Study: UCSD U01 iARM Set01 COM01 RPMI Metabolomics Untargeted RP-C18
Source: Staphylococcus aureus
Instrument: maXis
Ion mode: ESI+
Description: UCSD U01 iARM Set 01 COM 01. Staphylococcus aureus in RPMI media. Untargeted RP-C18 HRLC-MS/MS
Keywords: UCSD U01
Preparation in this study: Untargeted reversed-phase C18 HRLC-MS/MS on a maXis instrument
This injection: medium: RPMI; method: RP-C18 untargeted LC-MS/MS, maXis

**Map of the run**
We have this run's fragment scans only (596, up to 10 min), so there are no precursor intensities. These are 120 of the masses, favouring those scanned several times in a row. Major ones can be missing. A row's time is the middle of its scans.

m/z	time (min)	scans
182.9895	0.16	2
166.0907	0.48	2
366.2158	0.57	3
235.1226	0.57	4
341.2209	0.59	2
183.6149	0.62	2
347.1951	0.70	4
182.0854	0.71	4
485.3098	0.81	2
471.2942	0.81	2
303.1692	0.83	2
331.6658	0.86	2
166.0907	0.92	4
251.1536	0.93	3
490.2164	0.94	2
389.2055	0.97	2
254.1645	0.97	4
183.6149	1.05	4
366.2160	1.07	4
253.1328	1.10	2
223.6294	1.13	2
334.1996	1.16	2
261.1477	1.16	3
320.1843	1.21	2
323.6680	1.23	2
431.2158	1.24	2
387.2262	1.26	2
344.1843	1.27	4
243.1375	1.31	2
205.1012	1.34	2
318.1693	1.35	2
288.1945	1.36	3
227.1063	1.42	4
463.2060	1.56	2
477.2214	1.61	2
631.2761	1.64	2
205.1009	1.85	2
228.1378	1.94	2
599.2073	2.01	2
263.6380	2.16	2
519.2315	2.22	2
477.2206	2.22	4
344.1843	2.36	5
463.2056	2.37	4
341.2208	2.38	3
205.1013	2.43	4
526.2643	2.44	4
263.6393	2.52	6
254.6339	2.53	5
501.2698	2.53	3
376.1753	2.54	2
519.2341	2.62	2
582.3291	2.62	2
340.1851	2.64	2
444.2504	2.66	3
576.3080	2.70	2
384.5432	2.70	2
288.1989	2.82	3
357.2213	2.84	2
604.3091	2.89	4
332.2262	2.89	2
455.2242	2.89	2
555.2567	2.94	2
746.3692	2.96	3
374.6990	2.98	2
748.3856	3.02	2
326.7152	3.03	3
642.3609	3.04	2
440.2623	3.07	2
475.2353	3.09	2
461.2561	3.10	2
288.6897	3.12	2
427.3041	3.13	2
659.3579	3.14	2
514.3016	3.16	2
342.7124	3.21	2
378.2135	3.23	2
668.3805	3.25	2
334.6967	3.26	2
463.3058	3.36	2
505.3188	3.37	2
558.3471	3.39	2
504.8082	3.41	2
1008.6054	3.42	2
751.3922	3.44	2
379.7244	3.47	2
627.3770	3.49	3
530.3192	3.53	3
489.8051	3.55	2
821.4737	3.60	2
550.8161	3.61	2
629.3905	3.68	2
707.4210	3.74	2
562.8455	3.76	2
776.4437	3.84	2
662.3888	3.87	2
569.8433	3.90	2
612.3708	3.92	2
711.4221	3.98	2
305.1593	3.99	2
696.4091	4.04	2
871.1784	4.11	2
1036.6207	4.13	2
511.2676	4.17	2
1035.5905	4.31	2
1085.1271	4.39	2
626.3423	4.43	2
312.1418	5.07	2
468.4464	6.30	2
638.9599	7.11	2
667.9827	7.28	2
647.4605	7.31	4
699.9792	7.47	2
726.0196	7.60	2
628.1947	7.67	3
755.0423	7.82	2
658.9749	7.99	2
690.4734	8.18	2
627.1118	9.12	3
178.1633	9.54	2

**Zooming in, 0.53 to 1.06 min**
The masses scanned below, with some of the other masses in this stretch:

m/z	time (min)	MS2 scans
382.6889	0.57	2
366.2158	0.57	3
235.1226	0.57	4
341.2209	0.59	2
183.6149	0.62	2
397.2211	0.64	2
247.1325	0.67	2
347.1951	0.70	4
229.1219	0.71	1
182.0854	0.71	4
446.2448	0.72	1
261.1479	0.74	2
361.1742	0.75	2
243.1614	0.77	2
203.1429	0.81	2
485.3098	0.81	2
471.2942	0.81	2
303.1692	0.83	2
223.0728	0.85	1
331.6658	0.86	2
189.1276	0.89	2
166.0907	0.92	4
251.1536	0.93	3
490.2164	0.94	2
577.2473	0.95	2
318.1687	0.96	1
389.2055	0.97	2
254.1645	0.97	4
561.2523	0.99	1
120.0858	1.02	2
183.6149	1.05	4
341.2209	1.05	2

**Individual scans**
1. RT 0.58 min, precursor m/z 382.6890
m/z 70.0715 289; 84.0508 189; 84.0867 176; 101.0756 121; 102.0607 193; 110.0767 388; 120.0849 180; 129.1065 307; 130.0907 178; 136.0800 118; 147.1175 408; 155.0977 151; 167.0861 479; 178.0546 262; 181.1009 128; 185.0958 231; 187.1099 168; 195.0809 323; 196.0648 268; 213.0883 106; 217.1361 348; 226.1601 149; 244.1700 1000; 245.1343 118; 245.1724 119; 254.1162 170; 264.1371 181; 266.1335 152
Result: No confident formula. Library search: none.

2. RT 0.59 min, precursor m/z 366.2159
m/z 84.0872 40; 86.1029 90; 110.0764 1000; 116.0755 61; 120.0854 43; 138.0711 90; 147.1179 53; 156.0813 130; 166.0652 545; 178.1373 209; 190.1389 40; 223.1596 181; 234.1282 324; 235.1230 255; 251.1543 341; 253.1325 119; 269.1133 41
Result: Ion C17H28N5O4+, likely [M+H]+ of C17H27N5O4; structure open. This scan alone may not settle the call.
Ranked candidates for C17H27N5O4 [M+H]+: CC(C)CC(N)C(=O)NC(Cc1cnc[nH]1)C(=O)N1CCCC1C(=O)O (0.38); CCC(C)C(N)C(=O)NC(Cc1cnc[nH]1)C(=O)N1CCCC1C(=O)O (0.09); not listed (0.53)

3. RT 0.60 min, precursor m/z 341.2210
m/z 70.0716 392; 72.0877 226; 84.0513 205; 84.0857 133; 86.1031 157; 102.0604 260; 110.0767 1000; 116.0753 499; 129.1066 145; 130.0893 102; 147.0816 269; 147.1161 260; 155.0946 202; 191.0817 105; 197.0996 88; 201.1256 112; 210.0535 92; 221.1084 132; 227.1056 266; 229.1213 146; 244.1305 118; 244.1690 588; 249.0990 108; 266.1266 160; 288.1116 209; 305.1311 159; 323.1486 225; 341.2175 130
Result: Probably not a sample metabolite as such: calcium adduct ion, CaC15H36NO3Na+.

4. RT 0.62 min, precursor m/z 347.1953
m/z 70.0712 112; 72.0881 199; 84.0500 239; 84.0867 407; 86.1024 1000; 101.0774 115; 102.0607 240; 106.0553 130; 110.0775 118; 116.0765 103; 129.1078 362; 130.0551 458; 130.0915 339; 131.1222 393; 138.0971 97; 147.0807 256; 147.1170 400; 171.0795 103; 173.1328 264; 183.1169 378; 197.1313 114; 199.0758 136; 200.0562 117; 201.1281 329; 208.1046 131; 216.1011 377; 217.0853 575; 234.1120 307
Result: Assigned ions: 234.1120 C13H16NO3+, 216.1011 C13H14NO2+, 147.1170 C11H15+. Ion C14H27N4O6+, likely [M+H]+ of C14H26N4O6; structure open. Much of the strong signal is not assigned to this ion.

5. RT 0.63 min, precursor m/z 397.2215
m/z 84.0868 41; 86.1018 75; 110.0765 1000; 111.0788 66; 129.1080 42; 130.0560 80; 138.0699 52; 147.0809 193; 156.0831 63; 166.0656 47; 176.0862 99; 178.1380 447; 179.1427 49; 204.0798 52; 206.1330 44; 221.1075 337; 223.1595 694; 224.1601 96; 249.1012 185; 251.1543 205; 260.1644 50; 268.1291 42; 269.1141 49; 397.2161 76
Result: Assigned product ions: 269.1141 C12H17N2O5+, 268.1291 C12H18N3O4+, 221.1075 C15H13N2+, 166.0656 C12H8N+, 147.0809 C10H11O+. Tentative composition C17H29N6O5+. Much of the strong signal is not assigned to this ion.

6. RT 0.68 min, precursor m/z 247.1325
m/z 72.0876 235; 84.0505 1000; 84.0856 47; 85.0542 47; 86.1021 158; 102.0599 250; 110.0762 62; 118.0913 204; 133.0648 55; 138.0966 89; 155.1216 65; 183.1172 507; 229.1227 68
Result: Losses from the precursor: CH2O2 + H2O to 183.1172. Tentative composition C15H19O3+. This spectrum alone may not be enough to confirm it. Much of the strong signal is not assigned to this ion.

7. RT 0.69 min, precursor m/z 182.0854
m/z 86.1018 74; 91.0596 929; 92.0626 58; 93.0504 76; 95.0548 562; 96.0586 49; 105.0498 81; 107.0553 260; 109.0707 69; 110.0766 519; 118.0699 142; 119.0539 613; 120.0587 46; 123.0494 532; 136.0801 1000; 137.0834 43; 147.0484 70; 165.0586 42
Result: Losses from the precursor: CH2O2 to 136.0801, CH2O2 + H2O to 118.0699. No confident formula. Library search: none.

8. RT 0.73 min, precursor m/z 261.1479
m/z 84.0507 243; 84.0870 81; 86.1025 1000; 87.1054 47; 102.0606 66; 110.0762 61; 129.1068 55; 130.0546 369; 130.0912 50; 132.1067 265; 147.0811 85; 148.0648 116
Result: Losses from the precursor: C5H7NO3 to 132.1067. Tentative composition C11H21N2O5+. This spectrum alone may not be enough to confirm it. Much of the strong signal is not assigned to this ion.

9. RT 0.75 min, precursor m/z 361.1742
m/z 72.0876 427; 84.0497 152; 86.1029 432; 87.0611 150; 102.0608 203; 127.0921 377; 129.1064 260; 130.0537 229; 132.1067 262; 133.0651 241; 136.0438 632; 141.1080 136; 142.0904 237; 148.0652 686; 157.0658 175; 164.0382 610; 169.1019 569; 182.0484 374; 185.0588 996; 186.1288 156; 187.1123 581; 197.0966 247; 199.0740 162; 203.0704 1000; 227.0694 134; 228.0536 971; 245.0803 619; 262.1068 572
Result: Assigned product ions: 203.0704 C12H11O3+, 185.0588 C12H9O2+. Tentative composition C14H25N4O7+.
Ranked candidates for C14H24N4O7 [M+H]+: Val-Asn-Glu, CC(C)C(N)C(=O)NC(CC(N)=O)C(=O)NC(CCC(=O)O)C(=O)O (0.28); not listed (0.72)

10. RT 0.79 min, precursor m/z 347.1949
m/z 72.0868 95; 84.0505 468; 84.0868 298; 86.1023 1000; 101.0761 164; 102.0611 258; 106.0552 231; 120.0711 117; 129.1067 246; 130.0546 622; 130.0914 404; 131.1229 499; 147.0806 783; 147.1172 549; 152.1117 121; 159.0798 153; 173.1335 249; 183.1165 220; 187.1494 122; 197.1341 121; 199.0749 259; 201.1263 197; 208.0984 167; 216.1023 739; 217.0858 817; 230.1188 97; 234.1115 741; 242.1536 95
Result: Assigned product ions: 234.1115 C13H16NO3+, 216.1023 C13H14NO2+, 208.0984 C11H14NO3+, 159.0798 C11H11O+, 147.1172 C11H15+, 147.0806 C10H11O+. Ion C14H27N4O6+, likely [M+H]+ of C14H26N4O6; structure open.

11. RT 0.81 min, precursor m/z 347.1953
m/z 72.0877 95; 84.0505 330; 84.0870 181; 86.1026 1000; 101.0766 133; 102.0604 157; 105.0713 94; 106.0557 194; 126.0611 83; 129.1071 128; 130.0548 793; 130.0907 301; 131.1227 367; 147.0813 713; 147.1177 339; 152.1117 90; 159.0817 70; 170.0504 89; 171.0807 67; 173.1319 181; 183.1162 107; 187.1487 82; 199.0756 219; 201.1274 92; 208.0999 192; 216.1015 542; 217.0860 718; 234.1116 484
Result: Assigned ions: 234.1116 C13H16NO3+, 216.1015 C13H14NO2+, 147.0813 C10H11O+. Ion C14H27N4O6+, likely [M+H]+ of C14H26N4O6; structure open. Much of the strong signal is not assigned to this ion.

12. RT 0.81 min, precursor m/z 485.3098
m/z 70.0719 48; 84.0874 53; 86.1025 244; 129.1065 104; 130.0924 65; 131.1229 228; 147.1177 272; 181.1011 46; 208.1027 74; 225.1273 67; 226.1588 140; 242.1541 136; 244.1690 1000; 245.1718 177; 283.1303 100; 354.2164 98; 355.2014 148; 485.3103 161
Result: Assigned ions: 244.1690 C16H22NO+, 147.1177 C11H15+. Ion C22H41N6O6+, likely [M+H]+ of C22H40N6O6; structure open.

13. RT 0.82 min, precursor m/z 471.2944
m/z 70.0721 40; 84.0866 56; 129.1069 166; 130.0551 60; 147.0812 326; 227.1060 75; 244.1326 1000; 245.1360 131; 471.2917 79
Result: Assigned ions: 244.1326 C15H18NO2+, 147.0812 C10H11O+. Ion C21H39N6O6+, likely [M+H]+ of C21H38N6O6; structure open.
Ranked candidates for C21H38N6O6 [M+H]+: CC(C)C(NC(=O)C(N)CCCCN)C(=O)N1CCCC1C(=O)NC(CCC(N)=O)C(=O)O (in silico) (0.18); not listed (0.82)

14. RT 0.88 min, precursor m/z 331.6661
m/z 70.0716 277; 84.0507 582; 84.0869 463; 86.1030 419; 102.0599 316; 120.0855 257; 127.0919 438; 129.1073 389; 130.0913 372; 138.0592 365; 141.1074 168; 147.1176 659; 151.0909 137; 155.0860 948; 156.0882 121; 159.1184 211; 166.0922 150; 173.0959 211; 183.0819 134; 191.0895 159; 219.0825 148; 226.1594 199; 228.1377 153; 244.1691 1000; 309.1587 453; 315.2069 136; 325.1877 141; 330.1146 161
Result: No confident formula. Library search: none.

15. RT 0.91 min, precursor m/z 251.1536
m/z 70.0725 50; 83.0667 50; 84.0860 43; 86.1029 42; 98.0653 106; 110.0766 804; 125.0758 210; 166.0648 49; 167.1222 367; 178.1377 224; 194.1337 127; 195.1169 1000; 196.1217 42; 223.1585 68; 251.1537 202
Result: Tentative composition C12H19N4O2+. This scan alone may not settle the call. Much of the strong signal is not assigned to this ion.

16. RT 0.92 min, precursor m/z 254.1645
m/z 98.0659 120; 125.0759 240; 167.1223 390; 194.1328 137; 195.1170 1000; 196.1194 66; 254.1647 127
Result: Tentative composition C11H20N5O2+. This scan alone may not settle the call. Much of the strong signal is not assigned to this ion.

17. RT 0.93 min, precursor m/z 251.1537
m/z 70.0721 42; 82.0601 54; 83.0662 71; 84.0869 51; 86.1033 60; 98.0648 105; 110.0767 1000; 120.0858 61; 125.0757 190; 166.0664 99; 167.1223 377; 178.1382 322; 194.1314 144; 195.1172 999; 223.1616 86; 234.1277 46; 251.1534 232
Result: Tentative composition C12H19N4O2+. This scan alone may not settle the call. Much of the strong signal is not assigned to this ion.

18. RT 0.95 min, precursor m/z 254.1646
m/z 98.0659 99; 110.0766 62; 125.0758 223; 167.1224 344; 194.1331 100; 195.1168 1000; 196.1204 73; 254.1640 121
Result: Tentative composition C11H20N5O2+. This scan alone may not settle the call. Much of the strong signal is not assigned to this ion.

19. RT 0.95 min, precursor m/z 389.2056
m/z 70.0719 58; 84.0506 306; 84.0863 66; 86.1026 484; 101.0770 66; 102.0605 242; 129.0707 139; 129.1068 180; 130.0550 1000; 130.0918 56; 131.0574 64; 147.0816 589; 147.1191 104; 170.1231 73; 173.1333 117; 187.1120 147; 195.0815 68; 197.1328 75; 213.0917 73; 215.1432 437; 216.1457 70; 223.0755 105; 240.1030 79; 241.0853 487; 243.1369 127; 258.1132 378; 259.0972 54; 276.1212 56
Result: Assigned product ions: 258.1132 C15H16NO3+, 187.1120 C13H15O+, 147.0816 C10H11O+. Ion C16H29N4O7+, likely [M+H]+ of C16H28N4O7; structure open.

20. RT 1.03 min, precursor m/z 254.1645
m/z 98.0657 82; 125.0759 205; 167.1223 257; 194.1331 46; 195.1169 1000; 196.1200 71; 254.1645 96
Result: Tentative composition C11H20N5O2+. This scan alone may not settle the call. Much of the strong signal is not assigned to this ion.

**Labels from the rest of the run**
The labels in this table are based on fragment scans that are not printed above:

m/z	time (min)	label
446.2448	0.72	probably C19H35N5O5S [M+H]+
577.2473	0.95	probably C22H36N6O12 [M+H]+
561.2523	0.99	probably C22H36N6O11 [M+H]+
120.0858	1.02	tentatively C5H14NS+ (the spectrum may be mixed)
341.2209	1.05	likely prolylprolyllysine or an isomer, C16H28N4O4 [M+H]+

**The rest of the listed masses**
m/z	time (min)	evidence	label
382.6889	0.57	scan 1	unknown
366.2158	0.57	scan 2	probably C17H27N5O4 [M+H]+
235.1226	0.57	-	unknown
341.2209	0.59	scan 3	probably a calcium adduct ion
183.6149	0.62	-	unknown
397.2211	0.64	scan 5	tentatively C17H29N6O5+ (the spectrum may be mixed)
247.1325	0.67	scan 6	tentatively C15H19O3+ (the spectrum may be mixed)
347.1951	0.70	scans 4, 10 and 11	probably C14H26N4O6 [M+H]+ (the spectrum may be mixed)
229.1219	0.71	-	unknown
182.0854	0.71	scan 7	unknown
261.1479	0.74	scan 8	tentatively C11H21N2O5+ (the spectrum may be mixed)
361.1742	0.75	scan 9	tentatively C14H25N4O7+
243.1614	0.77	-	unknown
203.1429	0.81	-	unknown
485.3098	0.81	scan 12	probably C22H40N6O6 [M+H]+
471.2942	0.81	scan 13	probably C21H38N6O6 [M+H]+
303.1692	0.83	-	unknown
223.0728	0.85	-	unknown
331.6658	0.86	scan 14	unknown
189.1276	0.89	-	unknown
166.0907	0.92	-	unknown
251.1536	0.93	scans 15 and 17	tentatively C12H19N4O2+ (the spectrum may be mixed)
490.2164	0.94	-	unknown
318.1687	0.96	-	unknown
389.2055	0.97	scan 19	probably C16H28N4O7 [M+H]+
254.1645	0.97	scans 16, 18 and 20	tentatively C11H20N5O2+ (the spectrum may be mixed)
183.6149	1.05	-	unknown